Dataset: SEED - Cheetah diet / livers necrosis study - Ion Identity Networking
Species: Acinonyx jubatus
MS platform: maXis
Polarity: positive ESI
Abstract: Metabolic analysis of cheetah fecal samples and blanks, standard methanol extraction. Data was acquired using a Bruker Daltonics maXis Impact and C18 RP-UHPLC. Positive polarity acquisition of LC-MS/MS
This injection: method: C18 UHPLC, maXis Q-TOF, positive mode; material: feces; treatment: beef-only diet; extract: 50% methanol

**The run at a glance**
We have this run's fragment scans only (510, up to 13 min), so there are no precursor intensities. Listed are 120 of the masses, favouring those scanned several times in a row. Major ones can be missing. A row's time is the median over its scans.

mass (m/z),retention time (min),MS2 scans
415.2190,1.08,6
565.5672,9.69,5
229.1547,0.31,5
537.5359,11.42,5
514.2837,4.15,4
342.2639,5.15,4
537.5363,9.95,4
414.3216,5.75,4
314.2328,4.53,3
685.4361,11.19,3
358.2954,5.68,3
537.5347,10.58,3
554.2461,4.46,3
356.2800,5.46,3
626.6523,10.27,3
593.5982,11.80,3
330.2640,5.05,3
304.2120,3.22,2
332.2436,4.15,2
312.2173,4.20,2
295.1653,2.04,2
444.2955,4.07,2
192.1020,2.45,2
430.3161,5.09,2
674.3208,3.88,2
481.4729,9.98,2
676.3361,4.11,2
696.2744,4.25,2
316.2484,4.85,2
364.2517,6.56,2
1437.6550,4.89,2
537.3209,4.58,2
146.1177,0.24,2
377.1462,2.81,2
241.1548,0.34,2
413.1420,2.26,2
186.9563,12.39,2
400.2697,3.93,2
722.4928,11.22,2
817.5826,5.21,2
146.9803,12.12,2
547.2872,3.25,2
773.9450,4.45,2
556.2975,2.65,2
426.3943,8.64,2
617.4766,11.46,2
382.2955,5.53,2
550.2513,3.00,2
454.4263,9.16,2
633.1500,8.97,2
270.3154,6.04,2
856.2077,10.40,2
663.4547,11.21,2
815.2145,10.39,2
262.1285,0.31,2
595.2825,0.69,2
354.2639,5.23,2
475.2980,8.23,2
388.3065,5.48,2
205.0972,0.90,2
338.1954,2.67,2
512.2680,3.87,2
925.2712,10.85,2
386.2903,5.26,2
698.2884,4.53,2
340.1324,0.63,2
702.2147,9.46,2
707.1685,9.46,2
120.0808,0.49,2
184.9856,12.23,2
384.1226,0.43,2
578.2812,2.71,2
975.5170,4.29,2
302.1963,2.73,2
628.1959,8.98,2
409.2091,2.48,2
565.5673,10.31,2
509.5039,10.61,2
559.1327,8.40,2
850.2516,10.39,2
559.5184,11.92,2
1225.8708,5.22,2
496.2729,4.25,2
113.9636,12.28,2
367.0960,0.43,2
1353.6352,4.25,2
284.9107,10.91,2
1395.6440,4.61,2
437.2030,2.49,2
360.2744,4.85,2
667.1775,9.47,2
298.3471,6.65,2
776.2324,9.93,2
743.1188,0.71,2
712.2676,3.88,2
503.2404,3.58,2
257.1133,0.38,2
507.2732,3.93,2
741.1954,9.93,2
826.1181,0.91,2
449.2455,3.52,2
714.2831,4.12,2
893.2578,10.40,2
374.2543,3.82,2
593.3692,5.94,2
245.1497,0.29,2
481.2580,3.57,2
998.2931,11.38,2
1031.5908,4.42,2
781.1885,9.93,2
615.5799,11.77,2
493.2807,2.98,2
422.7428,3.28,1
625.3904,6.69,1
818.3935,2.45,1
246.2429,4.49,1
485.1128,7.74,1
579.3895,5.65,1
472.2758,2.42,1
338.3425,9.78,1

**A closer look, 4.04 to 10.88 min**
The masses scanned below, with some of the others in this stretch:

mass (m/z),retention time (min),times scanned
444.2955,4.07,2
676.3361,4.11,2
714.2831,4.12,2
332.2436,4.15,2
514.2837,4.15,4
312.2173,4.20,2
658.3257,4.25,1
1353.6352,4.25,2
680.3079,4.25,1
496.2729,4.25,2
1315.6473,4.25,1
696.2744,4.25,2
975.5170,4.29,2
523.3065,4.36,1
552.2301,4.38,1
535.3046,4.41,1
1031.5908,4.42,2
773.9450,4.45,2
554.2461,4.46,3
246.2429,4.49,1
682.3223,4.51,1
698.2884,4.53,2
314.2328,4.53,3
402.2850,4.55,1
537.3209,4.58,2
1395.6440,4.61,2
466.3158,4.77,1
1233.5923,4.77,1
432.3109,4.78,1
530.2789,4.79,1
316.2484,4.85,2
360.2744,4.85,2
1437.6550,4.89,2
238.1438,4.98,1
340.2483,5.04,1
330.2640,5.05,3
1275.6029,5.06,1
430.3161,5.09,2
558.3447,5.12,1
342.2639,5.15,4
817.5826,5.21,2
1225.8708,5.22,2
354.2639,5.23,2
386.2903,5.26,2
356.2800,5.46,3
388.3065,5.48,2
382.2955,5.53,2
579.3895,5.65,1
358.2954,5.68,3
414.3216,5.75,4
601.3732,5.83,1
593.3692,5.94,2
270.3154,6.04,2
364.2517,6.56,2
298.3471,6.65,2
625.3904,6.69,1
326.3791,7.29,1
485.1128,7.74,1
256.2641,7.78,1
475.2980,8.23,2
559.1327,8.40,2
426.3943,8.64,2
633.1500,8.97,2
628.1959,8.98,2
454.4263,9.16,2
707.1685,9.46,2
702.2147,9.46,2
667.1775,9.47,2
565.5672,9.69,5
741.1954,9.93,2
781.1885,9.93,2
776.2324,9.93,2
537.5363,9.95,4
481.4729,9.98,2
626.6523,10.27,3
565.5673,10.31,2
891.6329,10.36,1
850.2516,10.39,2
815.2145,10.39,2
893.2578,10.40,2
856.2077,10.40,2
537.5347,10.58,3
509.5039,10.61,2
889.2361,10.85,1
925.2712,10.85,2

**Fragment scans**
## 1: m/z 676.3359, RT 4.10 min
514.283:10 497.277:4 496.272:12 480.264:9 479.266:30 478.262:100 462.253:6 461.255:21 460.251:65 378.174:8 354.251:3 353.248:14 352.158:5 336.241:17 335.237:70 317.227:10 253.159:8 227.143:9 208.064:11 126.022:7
Likely formula C32H53NO12S ([M+H]+, ion C32H54NO12S+).
Peaks: 126.022 = C2H8NO3S+ | 208.064 = C7H14NO4S+ | 227.143 = C16H19O+ | 253.159 = C18H21O+ | 317.227 = C24H29+ | 335.237 = C24H31O+ | 352.158 = C18H26NO4S+ | 353.248 = C24H33O2+ | 378.174 = C20H28NO4S+ | 462.253 = C22H40NO7S+ | 478.262 = C26H40NO5S+ (C6H14O7 lost) | 496.272 = C26H42NO6S+ (C6H12O6 lost) | 514.283 = C26H44NO7S+ (C6H10O5 lost)

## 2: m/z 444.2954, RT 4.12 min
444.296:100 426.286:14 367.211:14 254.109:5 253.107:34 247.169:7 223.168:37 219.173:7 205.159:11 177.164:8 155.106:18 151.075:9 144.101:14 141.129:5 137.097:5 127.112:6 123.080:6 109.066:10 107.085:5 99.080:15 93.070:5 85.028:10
Best ion formula, uncertain: C23H42NO7+.
Peaks: 85.028 = C4H5O2+ | 93.070 = C7H9+ | 99.080 = C6H11O+ | 107.085 = C8H11+ | 109.066 = C7H9O+ | 123.080 = C8H11O+ | 127.112 = C8H15O+ | 137.097 = C9H13O+ | 144.101 = C7H14NO2+ | 151.075 = C9H11O2+ | 155.106 = C9H15O2+ | 177.164 = C13H21+ | 205.159 = C14H21O+ | 223.168 = C14H23O2+ | 367.211 = C20H31O6+ | 426.286 = C23H40NO6+ (H2O lost) | 444.296 = C23H42NO7+ precursor

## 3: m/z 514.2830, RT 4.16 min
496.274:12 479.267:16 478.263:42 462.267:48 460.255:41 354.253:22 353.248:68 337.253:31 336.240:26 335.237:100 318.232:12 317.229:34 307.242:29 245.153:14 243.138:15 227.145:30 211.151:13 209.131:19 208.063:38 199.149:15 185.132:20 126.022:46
Tentatively 7-oxo-taurodeoxycholate, CC(CCC(=O)NCCS(=O)(=O)O)C1CCC2C3C(=O)CC4CC(O)CCC4(C)C3CC(O)C12C (C26H43NO7S, [M+H]+). Class: Steroids and steroid derivatives.
Ranked candidates for C26H43NO7S [M+H]+: 7-oxo-taurodeoxycholate, CC(CCC(=O)NCCS(=O)(=O)O)C1CCC2C3C(=O)CC4CC(O)CCC4(C)C3CC(O)C12C, p=68% | something else, p=32%
Peaks: 126.022 = C2H8NO3S+ | 185.132 = C14H17+ | 199.149 = C15H19+ | 208.063 = C7H14NO4S+ | 211.151 = C13H23S+ | 243.138 = C16H19O2+ | 245.153 = C16H21O2+ | 307.242 = C23H31+ | 317.229 = C21H33S+ (C5H11NO7 lost) | 335.237 = C24H31O+ | 337.253 = C24H33O+ | 353.248 = C24H33O2+ | 478.263 = C26H40NO5S+ (2 H2O lost) | 496.274 = C26H42NO6S+ (H2O lost)

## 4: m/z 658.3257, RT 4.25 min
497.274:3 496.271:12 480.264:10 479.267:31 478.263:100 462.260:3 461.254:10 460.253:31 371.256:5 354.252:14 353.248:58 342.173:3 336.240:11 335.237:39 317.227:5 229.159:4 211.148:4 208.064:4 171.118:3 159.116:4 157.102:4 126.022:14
Likely formula C32H51NO11S ([M+H]+, ion C32H52NO11S+). Class: Steroids and steroid derivatives.
Ranked candidates for C32H51NO11S [M+H]+: CC(CCC(=O)NCCS(=O)(=O)O)C1CCC2C3C(OC4OC(CO)C(O)C(O)C4O)CC4=CC(=O)CCC4(C)C3CCC12C (in silico), p=15% | something else, p=85%
Peaks: 126.022 = C2H8NO3S+ | 159.116 = C12H15+ | 208.064 = C7H14NO4S+ | 211.148 = C16H19+ | 317.227 = C24H29+ | 335.237 = C24H31O+ | 353.248 = C24H33O2+ | 478.263 = C26H40NO5S+ (C6H12O6 lost) | 480.264 = C22H42NO8S+ (C10H10O3 lost) | 496.271 = C26H42NO6S+ (C6H10O5 lost)

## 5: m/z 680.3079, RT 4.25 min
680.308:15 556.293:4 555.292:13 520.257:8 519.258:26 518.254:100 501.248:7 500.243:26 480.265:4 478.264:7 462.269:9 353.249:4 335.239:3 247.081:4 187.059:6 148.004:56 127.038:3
Comes out with scan 4, and together they fit one molecule, C32H51NO11S, as [M+H]+ there and [M+Na]+ here. The ion is then C32H51NNaO11S+.
Peaks: 148.004 = C2H7NNaO3S+ | 247.081 = C10H15O7+ | 353.249 = C19H38NaO2S+ | 500.243 = C26H39NNaO5S+ (C6H12O6 lost) | 518.254 = C26H41NNaO6S+ (C6H10O5 lost) | 555.292 = C30H44NaO8+ (C2H7NO3S lost) | 680.308 = C32H51NNaO11S+ precursor

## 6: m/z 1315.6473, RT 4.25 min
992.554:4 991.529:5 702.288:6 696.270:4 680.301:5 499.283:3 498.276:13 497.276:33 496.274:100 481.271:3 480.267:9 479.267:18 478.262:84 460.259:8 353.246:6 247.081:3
Elutes with scan 4, and together they fit one molecule, C32H51NO11S, as [M+H]+ there and [2M+H]+ here. So this ion is probably C64H103N2O22S2+.
Peaks: 460.259 = C19H42NO9S+ | 478.262 = C26H40NO5S+

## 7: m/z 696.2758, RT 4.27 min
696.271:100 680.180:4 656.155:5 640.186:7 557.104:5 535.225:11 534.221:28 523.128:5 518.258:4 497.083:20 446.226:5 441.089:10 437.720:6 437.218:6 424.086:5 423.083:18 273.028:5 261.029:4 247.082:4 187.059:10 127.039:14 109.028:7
Low-mass fragments fit 127.039 C6H7O3+.

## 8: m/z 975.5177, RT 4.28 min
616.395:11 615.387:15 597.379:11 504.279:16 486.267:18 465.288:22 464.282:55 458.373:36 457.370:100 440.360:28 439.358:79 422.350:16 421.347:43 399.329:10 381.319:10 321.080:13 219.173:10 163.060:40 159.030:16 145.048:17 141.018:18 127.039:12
Likely formula C48H78O20 ([M+H]+, ion C48H79O20+).

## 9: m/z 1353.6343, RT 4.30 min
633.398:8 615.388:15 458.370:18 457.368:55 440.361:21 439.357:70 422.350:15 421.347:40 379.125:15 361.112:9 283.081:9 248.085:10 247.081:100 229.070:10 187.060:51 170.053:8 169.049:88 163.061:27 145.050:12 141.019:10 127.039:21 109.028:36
Best ion formula, uncertain: C63H101O31+. Class: Organooxygen compounds.
Peaks: 109.028 = C6H5O2+ | 127.039 = C6H7O3+ | 141.019 = C6H5O4+ | 145.050 = C6H9O4+ | 163.061 = C6H11O5+ | 169.049 = C8H9O4+ | 187.060 = C8H11O5+ | 229.070 = C10H13O6+ | 247.081 = C10H15O7+ | 283.081 = C13H15O7+ | 361.112 = C15H21O10+ | 379.125 = C15H23O11+ | 421.347 = C30H45O+ | 439.357 = C30H47O2+ | 457.368 = C30H49O3+

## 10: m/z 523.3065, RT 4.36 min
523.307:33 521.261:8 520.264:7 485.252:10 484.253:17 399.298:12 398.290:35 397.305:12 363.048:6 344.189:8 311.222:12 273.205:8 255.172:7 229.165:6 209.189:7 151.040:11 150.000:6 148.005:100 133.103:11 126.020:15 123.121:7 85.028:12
Best ion formula, uncertain: C24H47N2O8S+. This scan alone may not settle the call.

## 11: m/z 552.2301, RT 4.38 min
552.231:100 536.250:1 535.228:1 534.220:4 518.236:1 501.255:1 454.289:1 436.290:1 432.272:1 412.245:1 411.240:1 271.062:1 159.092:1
Neutral losses: H2O to 534.220. Low-mass fragments fit 159.092 C10H11N2+. Formula candidates: C24H34N5O10+ 0.16.

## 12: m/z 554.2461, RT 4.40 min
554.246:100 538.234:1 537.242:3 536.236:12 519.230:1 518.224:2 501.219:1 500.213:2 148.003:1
Neutral losses: H2O to 536.236, 2 H2O to 518.224, 3 H2O to 500.213. Formula candidates: C34H37NO4P+ 0.68; C23H40NO14+ 0.31.

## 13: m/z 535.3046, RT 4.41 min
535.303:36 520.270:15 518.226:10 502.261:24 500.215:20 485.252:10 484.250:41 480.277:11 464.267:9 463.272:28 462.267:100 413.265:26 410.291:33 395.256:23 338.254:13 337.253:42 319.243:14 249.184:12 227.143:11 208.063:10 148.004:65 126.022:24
Likely formula C25H46N2O8S ([M+H]+, ion C25H47N2O8S+). This scan alone may not settle the call.
Ranked candidates for C25H46N2O8S [M+H]+: C[N+](C)(C)CC(CC(=O)[O-])OC(=O)CCCCCCCC=CCCCCCC(=O)NCCS(=O)(=O)O (in silico), p=16% | something else, p=84%
Peaks: 126.022 = C2H8NO3S+ | 208.063 = C7H14NO4S+ | 227.143 = C16H19O+ | 249.184 = C16H25O2+ | 319.243 = C24H31+ | 395.256 = C21H35N2O5+ | 410.291 = C23H40NO5+ (C2H7NO3S lost) | 413.265 = C21H37N2O6+ (C4H10O2S lost) | 464.267 = C22H42NO7S+ (C3H5NO lost) | 484.250 = C25H40O7S+• | 502.261 = C25H42O8S+• | 535.303 = C25H47N2O8S+ precursor

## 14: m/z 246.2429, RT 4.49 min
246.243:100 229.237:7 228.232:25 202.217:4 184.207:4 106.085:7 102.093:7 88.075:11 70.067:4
Ion formula C14H32NO2+; adduct and structure open. This scan alone may not settle the call.
Peaks: 202.217 = C12H28NO+ (C2H4O lost) | 228.232 = C14H30NO+ (H2O lost) | 246.243 = C14H32NO2+ precursor

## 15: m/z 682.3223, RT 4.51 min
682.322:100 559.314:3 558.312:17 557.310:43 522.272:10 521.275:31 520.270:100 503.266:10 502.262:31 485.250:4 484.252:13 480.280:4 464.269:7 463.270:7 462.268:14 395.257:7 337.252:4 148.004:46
Likely formula C32H53NO11S ([M+Na]+, ion C32H53NNaO11S+).
Ranked candidates for C32H53NO11S [M+Na]+: CC(CCC(=O)NCCS(=O)(=O)O)C1CCC2C3C(=O)CC4CC(OC5OC(CO)C(O)C(O)C5O)CCC4(C)C3CCC12C (in silico), p=14% | CC(CCC(=O)NCCS(=O)(=O)O)C1CCC2C3C(OC4OC(CO)C(O)C(O)C4O)CC4CC(=O)CCC4(C)C3CCC12C (in silico), p=4% | something else, p=82%
Peaks: 148.004 = C2H7NNaO3S+ | 395.257 = C24H36NaO3+ | 464.269 = C22H42NO7S+ | 484.252 = C22H39NNaO9+ (C10H14O2S lost) | 502.262 = C22H41NNaO10+ (C10H12OS lost) | 520.270 = C26H43NNaO6S+ (C6H10O5 lost) | 682.322 = C32H53NNaO11S+ precursor

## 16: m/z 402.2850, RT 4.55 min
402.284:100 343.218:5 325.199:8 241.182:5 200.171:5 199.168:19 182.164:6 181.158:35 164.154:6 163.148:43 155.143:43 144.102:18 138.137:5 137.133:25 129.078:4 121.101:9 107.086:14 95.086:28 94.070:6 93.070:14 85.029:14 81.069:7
Likely formula C21H39NO6 ([M+H]+, ion C21H40NO6+).
Peaks: 85.029 = C4H5O2+ | 93.070 = C7H9+ | 95.086 = C7H11+ | 107.086 = C8H11+ | 121.101 = C9H13+ | 137.133 = C10H17+ | 144.102 = C7H14NO2+ | 155.143 = C10H19O+ | 163.148 = C12H19+ | 181.158 = C12H21O+ | 402.284 = C21H40NO6+ precursor

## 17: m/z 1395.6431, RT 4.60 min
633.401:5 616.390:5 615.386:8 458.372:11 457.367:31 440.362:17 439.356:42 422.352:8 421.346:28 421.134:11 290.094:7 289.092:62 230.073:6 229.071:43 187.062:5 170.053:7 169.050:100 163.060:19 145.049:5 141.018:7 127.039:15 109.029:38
Low-mass fragments fit 169.050 C8H9O4+, 141.018 C6H5O4+, 127.039 C6H7O3+, 109.029 C6H5O2+.

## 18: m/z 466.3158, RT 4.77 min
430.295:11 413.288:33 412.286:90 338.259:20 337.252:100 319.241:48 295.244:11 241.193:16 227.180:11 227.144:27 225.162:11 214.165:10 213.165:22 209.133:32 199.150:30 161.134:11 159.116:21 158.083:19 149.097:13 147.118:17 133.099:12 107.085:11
[M+H]+ of C26H43NO6, probably glycocholic acid, CC(CCC(=O)NCC(=O)O)C1CCC2C3C(O)CC4CC(O)CCC4(C)C3CC(O)C12C. Class: Steroids and steroid derivatives.
Ranked candidates for C26H43NO6 [M+H]+: glycocholic acid, CC(CCC(=O)NCC(=O)O)C1CCC2C3C(O)CC4CC(O)CCC4(C)C3CC(O)C12C, p=86% | something else, p=14%
Peaks: 107.085 = C8H11+ | 149.097 = C10H13O+ | 159.116 = C12H15+ | 209.133 = C16H17+ | 227.144 = C16H19O+ | 227.180 = C17H23+ | 319.241 = C24H31+ | 337.252 = C24H33O+ | 412.286 = C26H38NO3+ (3 H2O lost) | 430.295 = C26H40NO4+ (2 H2O lost)

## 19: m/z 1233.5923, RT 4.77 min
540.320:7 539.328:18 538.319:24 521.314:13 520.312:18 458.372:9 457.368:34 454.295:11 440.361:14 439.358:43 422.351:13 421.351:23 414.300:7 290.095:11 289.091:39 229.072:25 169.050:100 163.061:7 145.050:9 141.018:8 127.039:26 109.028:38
Likely formula C59H92O27 ([M+H]+, ion C59H93O27+). Class: Organooxygen compounds.
Ranked candidates for C59H92O27 [M+H]+: CC(=O)OCC1OC(OC2C(O)COC(OC3C(O)C(C)(C)CC4C5=CCC6C7(C)CCC(OC8OC(C(=O)O)C(O)C(O)C8OC8OC(CO)C(O)C(O)C8O)C(C)(CO)C7CCC6(C)C5(C)CCC43C)C2O)C(O)C(OC(C)=O)C1OC(C)=O (in silico), p=12% | CC(=O)OCC1OC(OC2C(O)COC(OC3C(O)C(C)(C)CC4C5=CCC6C7(C)CCC(OC8OC(C(=O)O)C(O)C(O)C8OC8OC(CO)C(O)C(O)C8O)C(C)(CO)C7CCC6(C)C5(C)CCC43C)C2O)C(OC(C)=O)C(OC(C)=O)C1O (in silico), p=5% | something else, p=83%
Peaks: 109.028 = C6H5O2+ | 127.039 = C6H7O3+ | 141.018 = C6H5O4+ | 145.050 = C6H9O4+ | 169.050 = C8H9O4+ | 289.091 = C12H17O8+ | 421.351 = C23H49O6+ | 439.358 = C30H47O2+ | 457.368 = C30H49O3+

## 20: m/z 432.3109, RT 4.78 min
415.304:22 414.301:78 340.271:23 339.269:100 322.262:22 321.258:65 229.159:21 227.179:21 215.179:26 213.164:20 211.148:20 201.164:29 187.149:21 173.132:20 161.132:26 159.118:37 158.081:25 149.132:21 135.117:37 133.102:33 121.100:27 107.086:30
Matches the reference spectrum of glycodeoxycholic acid. Formula C26H43NO5, ion [M+H-H2O]+, structure CC(CCC(=O)NCC(=O)O)C1CCC2C3CCC4CC(O)CCC4(C)C3CC(O)C12C. Isomers are not excluded.
Peaks: 107.086 = C8H11+ | 121.100 = C9H13+ | 133.102 = C10H13+ | 135.117 = C10H15+ | 149.132 = C11H17+ | 158.081 = C7H12NO3+ from *C(C)CCC(=O)NCC(=O)O | 159.118 = C12H15+ | 161.132 = C12H17+ | 173.132 = C13H17+ | 187.149 = C14H19+ | 201.164 = C15H21+ | 211.148 = C16H19+ | 213.164 = C16H21+ | 215.179 = C16H23+ | 227.179 = C17H23+ | 229.159 = C16H21O+ | 321.258 = C24H33+ | 339.269 = C24H35O+ (C2H7NO3 lost) | 414.301 = C26H40NO3+ (H2O lost)

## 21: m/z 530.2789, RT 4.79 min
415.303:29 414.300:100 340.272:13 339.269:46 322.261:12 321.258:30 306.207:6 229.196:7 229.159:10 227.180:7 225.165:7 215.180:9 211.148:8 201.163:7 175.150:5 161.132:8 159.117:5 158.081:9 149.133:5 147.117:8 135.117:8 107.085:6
Ion formula C26H44NO8S+; adduct and structure open.

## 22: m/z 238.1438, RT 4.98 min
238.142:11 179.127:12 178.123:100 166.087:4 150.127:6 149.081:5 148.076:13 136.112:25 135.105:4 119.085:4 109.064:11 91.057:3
Likely formula C13H19NO3 ([M+H]+, ion C13H20NO3+).
Peaks: 109.064 = C7H9O+ (C6H11NO2 lost) | 119.085 = C9H11+ (C4H9NO3 lost) | 136.112 = C9H14N+ (C4H6O3 lost) | 148.076 = C9H10NO+ (C4H10O2 lost) | 178.123 = C11H16NO+ (C2H4O2 lost) | 238.142 = C13H20NO3+ precursor

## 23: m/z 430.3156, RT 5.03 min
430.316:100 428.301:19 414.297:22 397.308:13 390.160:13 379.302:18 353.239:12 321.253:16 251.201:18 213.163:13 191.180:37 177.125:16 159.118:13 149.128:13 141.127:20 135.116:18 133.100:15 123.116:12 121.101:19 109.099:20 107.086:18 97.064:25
Ion formula C23H44NO6+; adduct and structure open. This scan alone may not settle the call.
Peaks: 97.064 = C6H9O+ | 107.086 = C8H11+ | 121.101 = C9H13+ | 123.116 = C9H15+ | 135.116 = C10H15+ | 141.127 = C9H17O+ | 191.180 = C14H23+ | 213.163 = C16H21+ | 251.201 = C16H27O2+ (C7H17NO4 lost) | 430.316 = C23H44NO6+ precursor

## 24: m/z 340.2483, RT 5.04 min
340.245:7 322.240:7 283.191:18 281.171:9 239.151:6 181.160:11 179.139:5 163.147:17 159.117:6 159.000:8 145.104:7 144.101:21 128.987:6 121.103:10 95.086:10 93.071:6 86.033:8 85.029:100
Formula candidates: C19H34NO4+ 0.90. If right, neutral C19H33NO4, [M+H]+. Assuming C19H34NO4+: fragments: 283.191 C16H27O4+, 159.117 C12H15+, 144.101 C7H14NO2+, 95.086 C7H11+, 85.029 C4H5O2+.

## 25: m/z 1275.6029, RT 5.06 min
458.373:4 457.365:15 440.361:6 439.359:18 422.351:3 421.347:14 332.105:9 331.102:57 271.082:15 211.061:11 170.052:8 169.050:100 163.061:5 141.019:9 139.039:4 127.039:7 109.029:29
Likely Soyasaponin Af, CC(=O)OCC1OC(OC2C(O)COC(OC3C(O)C(C)(C)CC4C5=CCC6C7(C)CCC(OC8OC(C(=O)O)C(O)C(O)C8OC8OC(CO)C(O)C(O)C8O)C(C)(CO)C7CCC6(C)C5(C)CCC43C)C2O)C(OC(C)=O)C(OC(C)=O)C1OC(C)=O or a close isomer (C61H94O28, [M+H]+).
Peaks: 109.029 = C6H5O2+ | 127.039 = C6H7O3+ | 139.039 = C7H7O3+ | 141.019 = C6H5O4+ | 163.061 = C6H11O5+ | 169.050 = C8H9O4+ | 211.061 = C10H11O5+ | 271.082 = C12H15O7+ | 331.102 = C14H19O9+ | 421.347 = C30H45O+ | 439.359 = C30H47O2+

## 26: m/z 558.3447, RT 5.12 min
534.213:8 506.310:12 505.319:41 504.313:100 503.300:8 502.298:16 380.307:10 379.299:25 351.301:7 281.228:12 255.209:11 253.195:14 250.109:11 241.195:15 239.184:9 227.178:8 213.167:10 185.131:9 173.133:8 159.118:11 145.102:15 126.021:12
Likely formula C29H51NO7S ([M+H]+, ion C29H52NO7S+). Class: Steroids and steroid derivatives.
Ranked candidates for C29H51NO7S [M+H]+: CC(CCCC(C)C1CCC2C3C(O)CC4CC(O)CCC4(C)C3CC(O)C12C)C(=O)NCCS(=O)(=O)O, p=44% | something else, p=56%
Peaks: 145.102 = C11H13+ | 173.133 = C13H17+ | 213.167 = C13H25S+ | 239.184 = C15H27S+ | 241.195 = C18H25+ | 253.195 = C19H25+ | 379.299 = C27H39O+ | 380.307 = C27H40O+• | 504.313 = C29H46NO4S+ (3 H2O lost) | 505.319 = C26H49O7S+ (C3H3N lost)

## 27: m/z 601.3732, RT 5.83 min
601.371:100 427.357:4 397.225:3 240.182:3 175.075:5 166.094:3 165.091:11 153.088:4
Best ion formula, uncertain: C35H53O8+.
Peaks: 165.091 = C10H13O2+ | 175.075 = C11H11O2+ | 427.357 = C29H47O2+ (C6H6O6 lost) | 601.371 = C35H53O8+ precursor

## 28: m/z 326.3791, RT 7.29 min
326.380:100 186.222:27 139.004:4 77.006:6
[M]+ of C22H48N; a weak lead is Didecyl-dimethylammonium, CCCCCCCCCC[N+](C)(C)CCCCCCCCCC or something close to it.
Peaks: 186.222 = C12H28N+ (C10H20 lost) | 326.380 = C22H48N+ precursor

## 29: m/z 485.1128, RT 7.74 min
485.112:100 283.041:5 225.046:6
Best ion formula, uncertain: C23H21F3N2NaO3S+. This ion alone may not settle the call.

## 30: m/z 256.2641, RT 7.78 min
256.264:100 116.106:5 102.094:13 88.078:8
Ion formula C16H34NO+; adduct and structure open. This scan alone may not settle the call.

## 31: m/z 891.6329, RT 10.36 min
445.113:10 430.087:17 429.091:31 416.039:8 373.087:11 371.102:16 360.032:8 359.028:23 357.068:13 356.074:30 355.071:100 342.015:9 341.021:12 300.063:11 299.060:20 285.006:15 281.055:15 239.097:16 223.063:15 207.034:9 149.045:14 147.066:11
Low-mass fragments fit 147.066 C7H7N4+.

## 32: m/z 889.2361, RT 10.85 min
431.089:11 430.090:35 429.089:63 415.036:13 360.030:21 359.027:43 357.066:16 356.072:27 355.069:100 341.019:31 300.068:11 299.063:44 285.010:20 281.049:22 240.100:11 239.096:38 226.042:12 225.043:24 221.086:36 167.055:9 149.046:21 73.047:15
Low-mass fragments fit 149.046 C6H5N4O+.

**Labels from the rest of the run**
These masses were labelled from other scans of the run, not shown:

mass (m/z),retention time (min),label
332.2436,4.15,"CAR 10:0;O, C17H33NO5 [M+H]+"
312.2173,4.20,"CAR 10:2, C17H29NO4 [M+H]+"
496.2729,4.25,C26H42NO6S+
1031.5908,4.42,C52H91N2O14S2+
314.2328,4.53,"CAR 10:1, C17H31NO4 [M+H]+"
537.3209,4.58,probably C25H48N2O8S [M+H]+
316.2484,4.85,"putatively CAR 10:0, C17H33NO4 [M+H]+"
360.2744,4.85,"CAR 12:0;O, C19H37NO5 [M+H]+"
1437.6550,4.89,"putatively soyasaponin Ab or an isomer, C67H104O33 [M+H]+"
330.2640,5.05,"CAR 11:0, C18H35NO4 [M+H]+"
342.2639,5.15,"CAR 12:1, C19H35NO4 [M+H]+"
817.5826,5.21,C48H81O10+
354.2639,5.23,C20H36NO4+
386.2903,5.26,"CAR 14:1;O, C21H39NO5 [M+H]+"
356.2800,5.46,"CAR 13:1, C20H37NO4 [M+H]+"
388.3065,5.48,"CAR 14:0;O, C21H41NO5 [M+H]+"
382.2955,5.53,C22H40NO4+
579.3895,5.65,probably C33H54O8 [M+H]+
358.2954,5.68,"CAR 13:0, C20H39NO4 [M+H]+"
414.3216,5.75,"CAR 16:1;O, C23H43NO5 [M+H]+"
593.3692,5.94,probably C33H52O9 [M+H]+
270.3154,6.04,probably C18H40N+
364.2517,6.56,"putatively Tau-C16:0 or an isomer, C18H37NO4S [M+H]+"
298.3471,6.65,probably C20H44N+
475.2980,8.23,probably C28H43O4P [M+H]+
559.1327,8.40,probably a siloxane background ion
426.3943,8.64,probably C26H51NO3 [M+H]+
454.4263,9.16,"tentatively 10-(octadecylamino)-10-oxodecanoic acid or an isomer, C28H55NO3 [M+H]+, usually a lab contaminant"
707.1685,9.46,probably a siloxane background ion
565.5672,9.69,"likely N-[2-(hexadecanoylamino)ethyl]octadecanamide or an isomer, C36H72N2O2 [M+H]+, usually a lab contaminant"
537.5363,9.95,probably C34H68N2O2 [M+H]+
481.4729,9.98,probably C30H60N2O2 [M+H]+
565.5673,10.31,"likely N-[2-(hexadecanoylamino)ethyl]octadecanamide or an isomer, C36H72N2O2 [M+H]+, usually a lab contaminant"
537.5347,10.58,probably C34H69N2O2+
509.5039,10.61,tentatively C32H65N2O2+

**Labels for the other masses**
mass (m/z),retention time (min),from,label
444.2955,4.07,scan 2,tentatively C23H42NO7+
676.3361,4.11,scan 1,probably C32H53NO12S [M+H]+
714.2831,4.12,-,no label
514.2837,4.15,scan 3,"tentatively 7-oxo-taurodeoxycholate, C26H43NO7S [M+H]+"
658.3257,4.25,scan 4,probably C32H51NO11S [M+H]+
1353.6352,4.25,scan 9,tentatively C63H101O31+
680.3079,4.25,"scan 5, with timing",probably [M+Na]+ of the molecule that gives 658.3257 (C32H51NO11S)
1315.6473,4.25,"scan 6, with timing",probably [2M+H]+ of the molecule that gives 658.3257 (C32H51NO11S)
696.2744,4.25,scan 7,no label
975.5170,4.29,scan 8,probably C48H78O20 [M+H]+
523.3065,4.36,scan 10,tentatively C24H47N2O8S+
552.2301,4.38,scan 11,no label
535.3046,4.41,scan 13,probably C25H46N2O8S [M+H]+
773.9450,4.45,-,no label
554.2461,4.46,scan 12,no label
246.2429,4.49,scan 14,probably C14H32NO2+
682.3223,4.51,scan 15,probably C32H53NO11S [M+Na]+
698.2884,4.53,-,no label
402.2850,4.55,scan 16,probably C21H39NO6 [M+H]+
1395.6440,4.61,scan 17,no label
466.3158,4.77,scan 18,"likely glycocholic acid, C26H43NO6 [M+H]+"
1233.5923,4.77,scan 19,probably C59H92O27 [M+H]+
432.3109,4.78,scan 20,"putatively glycodeoxycholic acid, C26H43NO5 [M+H-H2O]+"
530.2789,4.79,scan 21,probably C26H44NO8S+
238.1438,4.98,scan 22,probably C13H19NO3 [M+H]+
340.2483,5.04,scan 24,no label
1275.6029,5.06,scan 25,"likely Soyasaponin Af or an isomer, C61H94O28 [M+H]+"
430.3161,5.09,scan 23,probably C23H44NO6+
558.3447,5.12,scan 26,probably C29H51NO7S [M+H]+
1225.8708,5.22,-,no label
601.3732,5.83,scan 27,tentatively C35H53O8+
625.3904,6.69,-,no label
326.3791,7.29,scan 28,"tentatively Didecyl-dimethylammonium or an isomer, C22H48N [M]+, usually a lab contaminant"
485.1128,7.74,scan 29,tentatively C23H21F3N2NaO3S+
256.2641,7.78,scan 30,probably C16H34NO+
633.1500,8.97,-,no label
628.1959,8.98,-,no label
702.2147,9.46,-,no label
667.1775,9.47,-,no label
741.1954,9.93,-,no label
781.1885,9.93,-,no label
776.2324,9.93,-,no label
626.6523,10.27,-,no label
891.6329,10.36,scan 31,no label
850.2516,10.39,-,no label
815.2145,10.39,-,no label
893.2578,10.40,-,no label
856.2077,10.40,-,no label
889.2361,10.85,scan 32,no label
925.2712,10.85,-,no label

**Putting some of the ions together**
- At 4.25 min, 3 masses probably come from one molecule, C32H51NO11S: 658.3257 [M+H]+, 680.3079 [M+Na]+ and 1315.6473 [2M+H]+.